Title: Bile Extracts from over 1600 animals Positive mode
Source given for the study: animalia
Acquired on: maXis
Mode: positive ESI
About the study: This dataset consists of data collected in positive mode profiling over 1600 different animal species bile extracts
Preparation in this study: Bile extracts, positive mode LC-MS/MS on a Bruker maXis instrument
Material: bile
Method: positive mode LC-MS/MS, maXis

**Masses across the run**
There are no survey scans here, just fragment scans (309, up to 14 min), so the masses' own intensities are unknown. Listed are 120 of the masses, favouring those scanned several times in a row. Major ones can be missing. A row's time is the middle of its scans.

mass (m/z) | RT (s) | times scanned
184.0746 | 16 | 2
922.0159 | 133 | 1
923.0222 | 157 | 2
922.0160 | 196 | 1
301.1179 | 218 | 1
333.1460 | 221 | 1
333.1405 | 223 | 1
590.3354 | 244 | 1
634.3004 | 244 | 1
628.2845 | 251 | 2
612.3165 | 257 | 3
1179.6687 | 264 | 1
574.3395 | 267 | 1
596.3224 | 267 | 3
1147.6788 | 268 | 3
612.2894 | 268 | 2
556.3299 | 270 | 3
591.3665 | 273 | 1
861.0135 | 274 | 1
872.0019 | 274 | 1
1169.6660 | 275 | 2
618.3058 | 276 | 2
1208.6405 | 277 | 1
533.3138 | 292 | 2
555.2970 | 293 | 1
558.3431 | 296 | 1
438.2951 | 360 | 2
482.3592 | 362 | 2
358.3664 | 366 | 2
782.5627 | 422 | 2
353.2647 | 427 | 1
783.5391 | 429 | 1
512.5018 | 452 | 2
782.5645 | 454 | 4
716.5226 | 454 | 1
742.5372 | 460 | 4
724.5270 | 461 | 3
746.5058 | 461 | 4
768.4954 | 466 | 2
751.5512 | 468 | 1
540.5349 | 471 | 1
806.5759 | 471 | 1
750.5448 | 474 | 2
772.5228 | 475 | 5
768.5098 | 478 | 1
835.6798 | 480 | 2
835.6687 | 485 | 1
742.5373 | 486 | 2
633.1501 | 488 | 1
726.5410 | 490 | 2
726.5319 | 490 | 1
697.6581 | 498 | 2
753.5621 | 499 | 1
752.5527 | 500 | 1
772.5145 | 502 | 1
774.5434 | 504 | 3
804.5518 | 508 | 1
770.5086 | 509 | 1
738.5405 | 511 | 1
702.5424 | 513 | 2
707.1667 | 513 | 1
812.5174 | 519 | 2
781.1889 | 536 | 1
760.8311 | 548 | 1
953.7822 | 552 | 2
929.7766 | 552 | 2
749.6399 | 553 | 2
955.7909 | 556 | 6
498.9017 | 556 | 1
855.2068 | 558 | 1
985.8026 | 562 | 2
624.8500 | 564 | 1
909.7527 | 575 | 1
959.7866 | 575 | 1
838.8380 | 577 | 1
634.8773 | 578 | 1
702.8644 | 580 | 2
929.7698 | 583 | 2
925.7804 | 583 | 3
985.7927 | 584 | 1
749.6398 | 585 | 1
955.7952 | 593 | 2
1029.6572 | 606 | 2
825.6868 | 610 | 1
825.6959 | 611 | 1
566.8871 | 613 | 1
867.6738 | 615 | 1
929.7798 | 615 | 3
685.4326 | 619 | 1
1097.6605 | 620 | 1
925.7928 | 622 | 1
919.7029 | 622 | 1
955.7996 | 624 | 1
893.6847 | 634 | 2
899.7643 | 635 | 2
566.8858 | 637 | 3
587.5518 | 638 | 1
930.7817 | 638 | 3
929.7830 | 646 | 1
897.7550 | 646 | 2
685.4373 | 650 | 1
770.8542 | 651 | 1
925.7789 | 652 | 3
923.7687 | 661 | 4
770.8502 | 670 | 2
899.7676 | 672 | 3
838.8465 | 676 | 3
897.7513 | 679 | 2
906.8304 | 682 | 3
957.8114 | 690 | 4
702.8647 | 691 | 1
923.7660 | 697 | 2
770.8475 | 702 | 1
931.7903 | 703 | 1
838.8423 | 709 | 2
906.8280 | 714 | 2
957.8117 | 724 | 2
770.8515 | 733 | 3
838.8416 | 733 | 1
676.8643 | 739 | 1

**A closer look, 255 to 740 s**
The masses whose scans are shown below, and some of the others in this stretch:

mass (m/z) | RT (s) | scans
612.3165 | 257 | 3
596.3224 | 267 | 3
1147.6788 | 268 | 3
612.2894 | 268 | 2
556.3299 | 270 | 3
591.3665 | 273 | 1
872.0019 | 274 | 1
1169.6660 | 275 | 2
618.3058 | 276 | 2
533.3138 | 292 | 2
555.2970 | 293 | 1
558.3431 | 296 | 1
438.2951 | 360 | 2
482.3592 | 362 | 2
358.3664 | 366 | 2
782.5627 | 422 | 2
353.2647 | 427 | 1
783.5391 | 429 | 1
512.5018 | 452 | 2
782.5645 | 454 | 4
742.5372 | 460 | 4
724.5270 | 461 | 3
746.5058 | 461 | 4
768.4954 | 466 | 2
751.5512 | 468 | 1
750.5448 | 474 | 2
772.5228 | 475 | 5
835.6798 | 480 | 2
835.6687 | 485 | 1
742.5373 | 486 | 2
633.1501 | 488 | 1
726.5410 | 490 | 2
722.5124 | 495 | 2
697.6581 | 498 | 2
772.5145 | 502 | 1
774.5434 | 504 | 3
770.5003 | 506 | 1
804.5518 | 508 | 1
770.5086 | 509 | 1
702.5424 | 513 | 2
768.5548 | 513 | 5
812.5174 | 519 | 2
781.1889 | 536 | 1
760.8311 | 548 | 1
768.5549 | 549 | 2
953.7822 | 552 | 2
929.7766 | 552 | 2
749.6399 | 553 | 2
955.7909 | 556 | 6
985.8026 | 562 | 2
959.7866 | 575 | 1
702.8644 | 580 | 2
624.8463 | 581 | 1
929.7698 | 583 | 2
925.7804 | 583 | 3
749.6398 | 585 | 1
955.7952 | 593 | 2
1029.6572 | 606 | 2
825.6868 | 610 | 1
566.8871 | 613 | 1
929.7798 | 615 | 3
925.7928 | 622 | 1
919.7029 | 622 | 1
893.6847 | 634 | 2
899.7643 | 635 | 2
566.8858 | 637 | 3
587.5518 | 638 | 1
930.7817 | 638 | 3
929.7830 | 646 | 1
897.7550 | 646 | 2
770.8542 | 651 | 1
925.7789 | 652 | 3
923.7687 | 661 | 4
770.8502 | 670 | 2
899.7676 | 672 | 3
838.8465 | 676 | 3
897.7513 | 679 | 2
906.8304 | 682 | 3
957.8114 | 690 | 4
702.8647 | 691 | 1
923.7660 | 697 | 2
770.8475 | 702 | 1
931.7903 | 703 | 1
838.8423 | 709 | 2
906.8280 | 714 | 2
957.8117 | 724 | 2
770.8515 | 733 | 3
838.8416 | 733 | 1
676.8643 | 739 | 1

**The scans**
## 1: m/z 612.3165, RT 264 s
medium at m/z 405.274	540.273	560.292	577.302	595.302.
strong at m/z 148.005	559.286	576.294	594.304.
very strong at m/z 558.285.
Level 3: related to the [M+Na]+ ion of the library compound, CC(CCC(O)C(C)C(=O)NCCS(=O)(=O)O)C1CCC2C3C(O)CC4CC(O)CCC4(C)C3CC(O)C12C, with +O (+15.9949 Da). That gives C29H51NO9S ([M+Na]+). The formula is firmer than the structure.
Fragment ions:
  594.304 C29H49NNaO8S+ loss of H2O

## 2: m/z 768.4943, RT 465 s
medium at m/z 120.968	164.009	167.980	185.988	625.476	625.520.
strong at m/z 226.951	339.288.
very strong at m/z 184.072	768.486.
Tentative composition C43H72NNaO7P+. This ion alone may not settle the call.
Fragment ions:
  768.486 precursor
  167.980 C4H4NNaO3P+
  120.968 C2H2O4P+

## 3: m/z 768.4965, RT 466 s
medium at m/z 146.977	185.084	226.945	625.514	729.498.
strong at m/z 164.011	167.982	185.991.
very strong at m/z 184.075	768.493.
Tentative composition C43H72NNaO7P+. This ion alone may not settle the call.
Fragment ions:
  768.493 precursor
  185.991 C4H6NNaO4P+
  184.075 C12H10NO+
  167.982 C4H4NNaO3P+

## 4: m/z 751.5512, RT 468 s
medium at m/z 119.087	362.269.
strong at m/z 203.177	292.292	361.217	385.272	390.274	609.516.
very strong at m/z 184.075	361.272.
Tentative composition C43H77NO7P+. Class: Glycerophospholipids. What was isolated is the M+1 isotope of that ion.

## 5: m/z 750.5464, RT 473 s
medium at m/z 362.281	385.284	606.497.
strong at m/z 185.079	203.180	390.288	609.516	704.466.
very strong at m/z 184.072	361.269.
Tentative composition C43H77NO7P+. Class: Glycerophospholipids.
Fragment ions:
  606.497 C37H69NO3P+ loss of C6H8O4
  385.284 C22H42O3P+
  203.180 C15H23+
  185.079 C9H13O4+
  184.072 C5H15NO4P+

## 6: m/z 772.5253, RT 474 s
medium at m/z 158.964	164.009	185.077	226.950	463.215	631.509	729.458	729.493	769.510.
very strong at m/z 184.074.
Tentative composition C45H75NO7P+.
Fragment ions:
  631.509 C43H67O3+ loss of C2H8NO4P
  164.009 C4H7NO4P+

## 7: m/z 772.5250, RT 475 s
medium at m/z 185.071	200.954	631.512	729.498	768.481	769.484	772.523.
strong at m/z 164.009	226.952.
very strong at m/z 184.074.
Tentative composition C45H75NO7P+.
Fragment ions:
  772.523 precursor
  631.512 C43H67O3+ loss of C2H8NO4P
  164.009 C4H7NO4P+

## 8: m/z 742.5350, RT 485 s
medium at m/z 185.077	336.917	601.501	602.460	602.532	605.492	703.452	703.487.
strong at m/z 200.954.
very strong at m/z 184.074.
Likely formula C41H76NO8P ([M+H]+, ion C41H77NO8P+). Class: Glycerophospholipids.

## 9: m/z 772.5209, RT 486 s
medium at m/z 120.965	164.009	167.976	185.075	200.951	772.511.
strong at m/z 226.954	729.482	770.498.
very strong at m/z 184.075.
Composition C43H76NNaO7P+; not identified further. Class: Glycerophospholipids. This ion alone may not settle the call.
Fragment ions:
  729.482 C41H71NaO7P+ loss of C2H5N

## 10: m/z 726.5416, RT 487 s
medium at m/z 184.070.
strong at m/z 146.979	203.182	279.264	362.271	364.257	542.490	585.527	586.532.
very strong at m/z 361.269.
Composition C41H77NO7P+; not identified further.

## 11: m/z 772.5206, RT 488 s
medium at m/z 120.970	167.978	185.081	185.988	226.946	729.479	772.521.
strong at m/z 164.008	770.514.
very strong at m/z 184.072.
Tentative composition C43H76NNaO7P+. Class: Glycerophospholipids. This ion alone may not settle the call.
Fragment ions:
  772.521 precursor
  729.479 C41H71NaO7P+ loss of C2H5N
  185.081 C9H13O4+
  164.008 C2H8NNaO4P+
  120.970 C2H2O4P+

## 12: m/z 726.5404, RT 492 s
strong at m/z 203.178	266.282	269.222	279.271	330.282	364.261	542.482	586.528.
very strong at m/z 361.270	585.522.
Composition C41H77NO7P+; not identified further. Class: Glycerophospholipids.
Fragment ions:
  585.522 C39H69O3+ loss of C2H8NO4P
  361.270 C23H37O3+
  266.282 C18H36N+
  203.178 C15H23+

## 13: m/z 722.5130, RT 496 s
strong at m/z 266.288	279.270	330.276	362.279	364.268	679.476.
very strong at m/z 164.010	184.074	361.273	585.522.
Tentative composition C41H73NO7P+. Class: Glycerophospholipids. A better scan would help confirm this.
Fragment ions:
  585.522 C39H69O3+ loss of C2H4NO4P
  361.273 C23H37O3+
  279.270 C19H35O+
  164.010 C4H7NO4P+

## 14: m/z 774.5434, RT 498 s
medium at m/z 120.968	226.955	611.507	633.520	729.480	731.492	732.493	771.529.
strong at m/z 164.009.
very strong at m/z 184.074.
Tentative composition C45H77NO7P+. Class: Glycerophospholipids.
Fragment ions:
  732.493 C42H71NO7P+ loss of C3H6
  729.480 C43H70O7P+ loss of C2H7N
  611.507 C40H67O4+ loss of C5H10NO3P
  184.074 C5H15NO4P+
  120.968 C2H2O4P+

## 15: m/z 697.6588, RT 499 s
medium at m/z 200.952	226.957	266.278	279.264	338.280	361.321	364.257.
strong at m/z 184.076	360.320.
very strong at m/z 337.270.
Composition C44H86N2NaO2+; not identified further. A better scan would help confirm this. Some main peaks are unassigned, so the spectrum may be mixed.

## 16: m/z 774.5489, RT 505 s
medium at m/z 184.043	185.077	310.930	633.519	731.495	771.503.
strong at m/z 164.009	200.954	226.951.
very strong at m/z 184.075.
Tentative composition C45H77NO7P+. A better scan would help confirm this.
Fragment ions:
  731.495 C43H72O7P+ loss of C2H5N
  164.009 C4H7NO4P+

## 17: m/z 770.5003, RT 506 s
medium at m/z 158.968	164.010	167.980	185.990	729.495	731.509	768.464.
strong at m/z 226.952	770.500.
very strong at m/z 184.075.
Tentative composition C43H74NNaO7P+. This ion alone may not settle the call.

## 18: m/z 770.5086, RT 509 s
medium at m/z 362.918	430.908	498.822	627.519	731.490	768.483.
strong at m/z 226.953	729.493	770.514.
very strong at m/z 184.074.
Tentative composition C43H74NNaO7P+. This ion alone may not settle the call.

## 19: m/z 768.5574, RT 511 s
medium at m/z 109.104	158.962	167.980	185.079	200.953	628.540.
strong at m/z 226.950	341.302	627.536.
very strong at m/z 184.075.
Tentative composition C43H79NO8P+. Class: Glycerophospholipids.
Fragment ions:
  627.536 C41H71O4+ loss of C2H8NO4P
  341.302 C21H41O3+
  184.075 C12H10NO+

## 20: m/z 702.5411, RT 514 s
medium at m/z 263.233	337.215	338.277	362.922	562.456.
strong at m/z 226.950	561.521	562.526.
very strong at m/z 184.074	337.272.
Composition C39H77NO7P+; not identified further. Class: Glycerophospholipids.
Fragment ions:
  562.456 C31H65NO5P+ loss of C8H12O2
  561.521 C37H69O3+ loss of C2H8NO4P
  337.272 C21H37O3+

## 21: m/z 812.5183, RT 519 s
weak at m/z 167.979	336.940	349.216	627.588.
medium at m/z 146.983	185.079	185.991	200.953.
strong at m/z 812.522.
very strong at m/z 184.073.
Tentative composition C45H76NNaO8P+. Class: Glycerophospholipids. This ion alone may not settle the call.
Fragment ions:
  812.522 precursor
  185.991 C4H6NNaO4P+

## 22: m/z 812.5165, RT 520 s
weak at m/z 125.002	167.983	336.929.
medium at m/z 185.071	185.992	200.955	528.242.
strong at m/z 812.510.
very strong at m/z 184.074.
Composition C45H76NNaO8P+; not identified further. Class: Glycerophospholipids. This ion alone may not settle the call.
Fragment ions:
  812.510 precursor
  200.955 C4H3NaO6P+
  185.992 C4H6NNaO4P+

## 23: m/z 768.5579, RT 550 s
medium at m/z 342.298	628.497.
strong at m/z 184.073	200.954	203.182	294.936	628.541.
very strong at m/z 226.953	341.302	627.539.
Tentative composition C43H79NO8P+.

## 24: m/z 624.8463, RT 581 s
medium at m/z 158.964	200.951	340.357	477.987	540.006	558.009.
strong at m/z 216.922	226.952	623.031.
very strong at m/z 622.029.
Likely inorganic or metal-containing ion. A better scan would help confirm this.

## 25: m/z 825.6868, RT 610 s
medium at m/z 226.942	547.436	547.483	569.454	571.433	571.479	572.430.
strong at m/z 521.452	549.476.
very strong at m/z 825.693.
Tentative composition C53H93O6+. A better scan would help confirm this.

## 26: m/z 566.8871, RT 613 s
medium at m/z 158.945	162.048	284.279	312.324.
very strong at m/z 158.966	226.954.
Likely salt cluster ion.

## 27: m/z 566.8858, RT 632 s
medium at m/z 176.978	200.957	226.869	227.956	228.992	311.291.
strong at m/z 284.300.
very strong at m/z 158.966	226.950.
Likely salt cluster ion.

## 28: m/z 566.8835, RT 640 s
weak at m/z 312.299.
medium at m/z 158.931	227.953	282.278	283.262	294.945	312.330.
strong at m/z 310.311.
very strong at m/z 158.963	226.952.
Likely inorganic or metal-containing ion.

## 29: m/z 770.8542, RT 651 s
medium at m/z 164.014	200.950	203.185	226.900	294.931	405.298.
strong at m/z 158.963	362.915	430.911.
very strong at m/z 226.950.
Likely salt cluster ion.

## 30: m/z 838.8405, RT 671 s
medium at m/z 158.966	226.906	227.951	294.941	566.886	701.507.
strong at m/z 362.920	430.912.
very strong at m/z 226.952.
Likely salt cluster ion.

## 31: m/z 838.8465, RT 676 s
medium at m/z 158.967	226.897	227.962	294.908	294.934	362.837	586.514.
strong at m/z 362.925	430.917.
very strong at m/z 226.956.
Likely salt cluster ion: C12H8O20F6Na11+.

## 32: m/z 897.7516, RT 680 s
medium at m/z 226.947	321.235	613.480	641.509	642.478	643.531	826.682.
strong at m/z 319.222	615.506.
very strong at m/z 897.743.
Tentative composition C55H102NaO7+.
Fragment ions:
  641.509 C39H70NaO5+
  613.480 C37H66NaO5+
  319.222 C18H32NaO3+

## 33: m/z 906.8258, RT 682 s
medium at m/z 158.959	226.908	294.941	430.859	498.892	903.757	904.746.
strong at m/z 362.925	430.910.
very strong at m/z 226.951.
Likely salt cluster ion.

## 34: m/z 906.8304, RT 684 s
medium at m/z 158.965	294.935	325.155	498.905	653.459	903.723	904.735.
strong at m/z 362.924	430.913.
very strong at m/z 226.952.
Likely salt cluster ion. A better scan would help confirm this.

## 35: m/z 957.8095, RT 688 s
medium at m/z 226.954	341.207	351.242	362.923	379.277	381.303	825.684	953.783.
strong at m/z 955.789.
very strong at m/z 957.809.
Tentative composition C60H109O8+.

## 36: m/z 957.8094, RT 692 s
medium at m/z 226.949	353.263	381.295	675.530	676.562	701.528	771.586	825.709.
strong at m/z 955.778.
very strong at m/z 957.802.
Tentative composition C60H109O8+.

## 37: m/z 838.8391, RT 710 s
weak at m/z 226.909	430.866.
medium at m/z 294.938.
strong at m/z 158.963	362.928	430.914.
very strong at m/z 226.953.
Likely salt cluster ion.

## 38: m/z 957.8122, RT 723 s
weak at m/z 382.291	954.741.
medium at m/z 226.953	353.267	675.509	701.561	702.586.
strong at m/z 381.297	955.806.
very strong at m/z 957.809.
Tentative composition C60H109O8+. A better scan would help confirm this.

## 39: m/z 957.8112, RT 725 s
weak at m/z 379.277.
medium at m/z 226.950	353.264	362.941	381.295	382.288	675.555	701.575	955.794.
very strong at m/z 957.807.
Tentative composition C60H109O8+.

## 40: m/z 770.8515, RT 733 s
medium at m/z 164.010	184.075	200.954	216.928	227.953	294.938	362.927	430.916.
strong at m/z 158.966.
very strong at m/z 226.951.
Likely salt cluster ion.

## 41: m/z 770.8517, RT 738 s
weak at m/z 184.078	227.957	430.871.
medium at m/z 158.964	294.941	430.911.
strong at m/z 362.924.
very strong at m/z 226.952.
Likely salt cluster ion.

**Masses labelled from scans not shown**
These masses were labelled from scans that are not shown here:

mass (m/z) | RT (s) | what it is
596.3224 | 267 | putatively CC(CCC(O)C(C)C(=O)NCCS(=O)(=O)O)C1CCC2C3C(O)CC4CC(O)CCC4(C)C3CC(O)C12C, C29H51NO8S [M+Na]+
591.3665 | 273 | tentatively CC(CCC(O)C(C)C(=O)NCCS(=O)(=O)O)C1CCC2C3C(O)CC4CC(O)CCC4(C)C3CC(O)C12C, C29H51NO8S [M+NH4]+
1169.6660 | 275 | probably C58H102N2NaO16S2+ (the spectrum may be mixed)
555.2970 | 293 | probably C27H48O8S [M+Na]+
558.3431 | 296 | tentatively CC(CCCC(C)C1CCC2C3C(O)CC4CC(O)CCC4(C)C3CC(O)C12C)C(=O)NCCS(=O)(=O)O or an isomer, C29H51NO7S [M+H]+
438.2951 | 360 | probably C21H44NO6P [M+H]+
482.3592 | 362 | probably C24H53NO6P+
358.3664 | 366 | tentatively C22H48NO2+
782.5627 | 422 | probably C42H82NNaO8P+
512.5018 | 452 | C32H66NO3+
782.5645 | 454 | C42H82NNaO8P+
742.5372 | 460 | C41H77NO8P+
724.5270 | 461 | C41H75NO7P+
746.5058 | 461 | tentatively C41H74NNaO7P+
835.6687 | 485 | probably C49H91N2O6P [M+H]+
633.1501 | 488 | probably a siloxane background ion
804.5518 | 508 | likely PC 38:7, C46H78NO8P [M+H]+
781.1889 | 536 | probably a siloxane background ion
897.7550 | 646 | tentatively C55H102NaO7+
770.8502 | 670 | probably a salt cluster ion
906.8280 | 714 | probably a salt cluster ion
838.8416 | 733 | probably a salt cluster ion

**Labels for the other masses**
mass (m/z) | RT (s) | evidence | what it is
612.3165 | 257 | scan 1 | probably C29H51NO9S [M+Na]+
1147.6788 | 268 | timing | probably [2M+H]+ of the molecule that gives 596.3224 (C29H51NO8S)
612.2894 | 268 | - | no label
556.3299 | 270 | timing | probably [M+H-H2O]+ of the molecule that gives 591.3665 (C29H51NO8S)
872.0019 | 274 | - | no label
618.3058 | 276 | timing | probably [M+2Na-H]+ of the molecule that gives 591.3665 (C29H51NO8S)
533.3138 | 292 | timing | probably [M+H]+ of the molecule that gives 555.2970 (C27H48O8S)
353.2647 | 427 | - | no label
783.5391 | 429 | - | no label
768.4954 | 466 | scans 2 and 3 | tentatively C43H72NNaO7P+
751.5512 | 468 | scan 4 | perhaps an isotope peak of C43H77NO7P+
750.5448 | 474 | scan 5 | tentatively C43H77NO7P+
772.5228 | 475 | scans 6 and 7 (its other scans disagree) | tentatively C45H75NO7P+
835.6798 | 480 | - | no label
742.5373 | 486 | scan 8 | probably C41H76NO8P [M+H]+
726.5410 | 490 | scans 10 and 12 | probably C41H77NO7P+
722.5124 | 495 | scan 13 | tentatively C41H73NO7P+
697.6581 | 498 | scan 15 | probably C44H86N2NaO2+ (the spectrum may be mixed)
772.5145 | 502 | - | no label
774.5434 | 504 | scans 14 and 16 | tentatively C45H77NO7P+
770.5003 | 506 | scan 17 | tentatively C43H74NNaO7P+
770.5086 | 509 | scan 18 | tentatively C43H74NNaO7P+
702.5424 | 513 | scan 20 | C39H77NO7P+
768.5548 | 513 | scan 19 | tentatively C43H79NO8P+
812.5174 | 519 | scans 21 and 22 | tentatively C45H76NNaO8P+
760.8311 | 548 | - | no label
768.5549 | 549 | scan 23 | tentatively C43H79NO8P+
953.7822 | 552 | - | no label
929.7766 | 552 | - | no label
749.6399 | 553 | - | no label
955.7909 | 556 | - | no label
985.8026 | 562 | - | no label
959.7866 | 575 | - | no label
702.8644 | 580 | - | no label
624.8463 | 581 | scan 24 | probably an inorganic or metal-containing ion
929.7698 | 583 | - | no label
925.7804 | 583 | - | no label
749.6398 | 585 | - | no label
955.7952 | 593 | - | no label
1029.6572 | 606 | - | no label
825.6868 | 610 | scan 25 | tentatively C53H93O6+
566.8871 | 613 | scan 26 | probably a salt cluster ion
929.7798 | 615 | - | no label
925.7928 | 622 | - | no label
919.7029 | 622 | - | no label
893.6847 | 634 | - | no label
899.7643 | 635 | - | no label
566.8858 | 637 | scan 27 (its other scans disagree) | probably a salt cluster ion
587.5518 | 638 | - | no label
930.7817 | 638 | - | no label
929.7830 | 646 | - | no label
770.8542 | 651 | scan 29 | probably a salt cluster ion
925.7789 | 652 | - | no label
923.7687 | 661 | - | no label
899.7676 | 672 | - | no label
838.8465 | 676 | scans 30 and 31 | probably a salt cluster ion
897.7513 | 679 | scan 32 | tentatively C55H102NaO7+
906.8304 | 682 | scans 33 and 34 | probably a salt cluster ion
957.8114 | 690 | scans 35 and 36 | tentatively C60H109O8+
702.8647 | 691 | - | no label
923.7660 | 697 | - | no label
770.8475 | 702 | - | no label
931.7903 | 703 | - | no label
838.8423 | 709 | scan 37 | probably a salt cluster ion
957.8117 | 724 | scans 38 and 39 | tentatively C60H109O8+
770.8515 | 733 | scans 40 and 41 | probably a salt cluster ion
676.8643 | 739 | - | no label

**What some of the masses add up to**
- At 267 s, 2 masses probably come from one molecule, putatively CC(CCC(O)C(C)C(=O)NCCS(=O)(=O)O)C1CCC2C3C(O)CC4CC(O)CCC4(C)C3CC(O)C12C (C29H51NO8S): 596.3224 [M+Na]+ and 1147.6788 [2M+H]+.
- At 273 s, 3 masses probably come from one molecule, tentatively CC(CCC(O)C(C)C(=O)NCCS(=O)(=O)O)C1CCC2C3C(O)CC4CC(O)CCC4(C)C3CC(O)C12C (C29H51NO8S): 591.3665 [M+NH4]+, 556.3299 [M+H-H2O]+ and 618.3058 [M+2Na-H]+.
- At 293 s, 2 masses probably come from one molecule, C27H48O8S: 555.2970 [M+Na]+ and 533.3138 [M+H]+.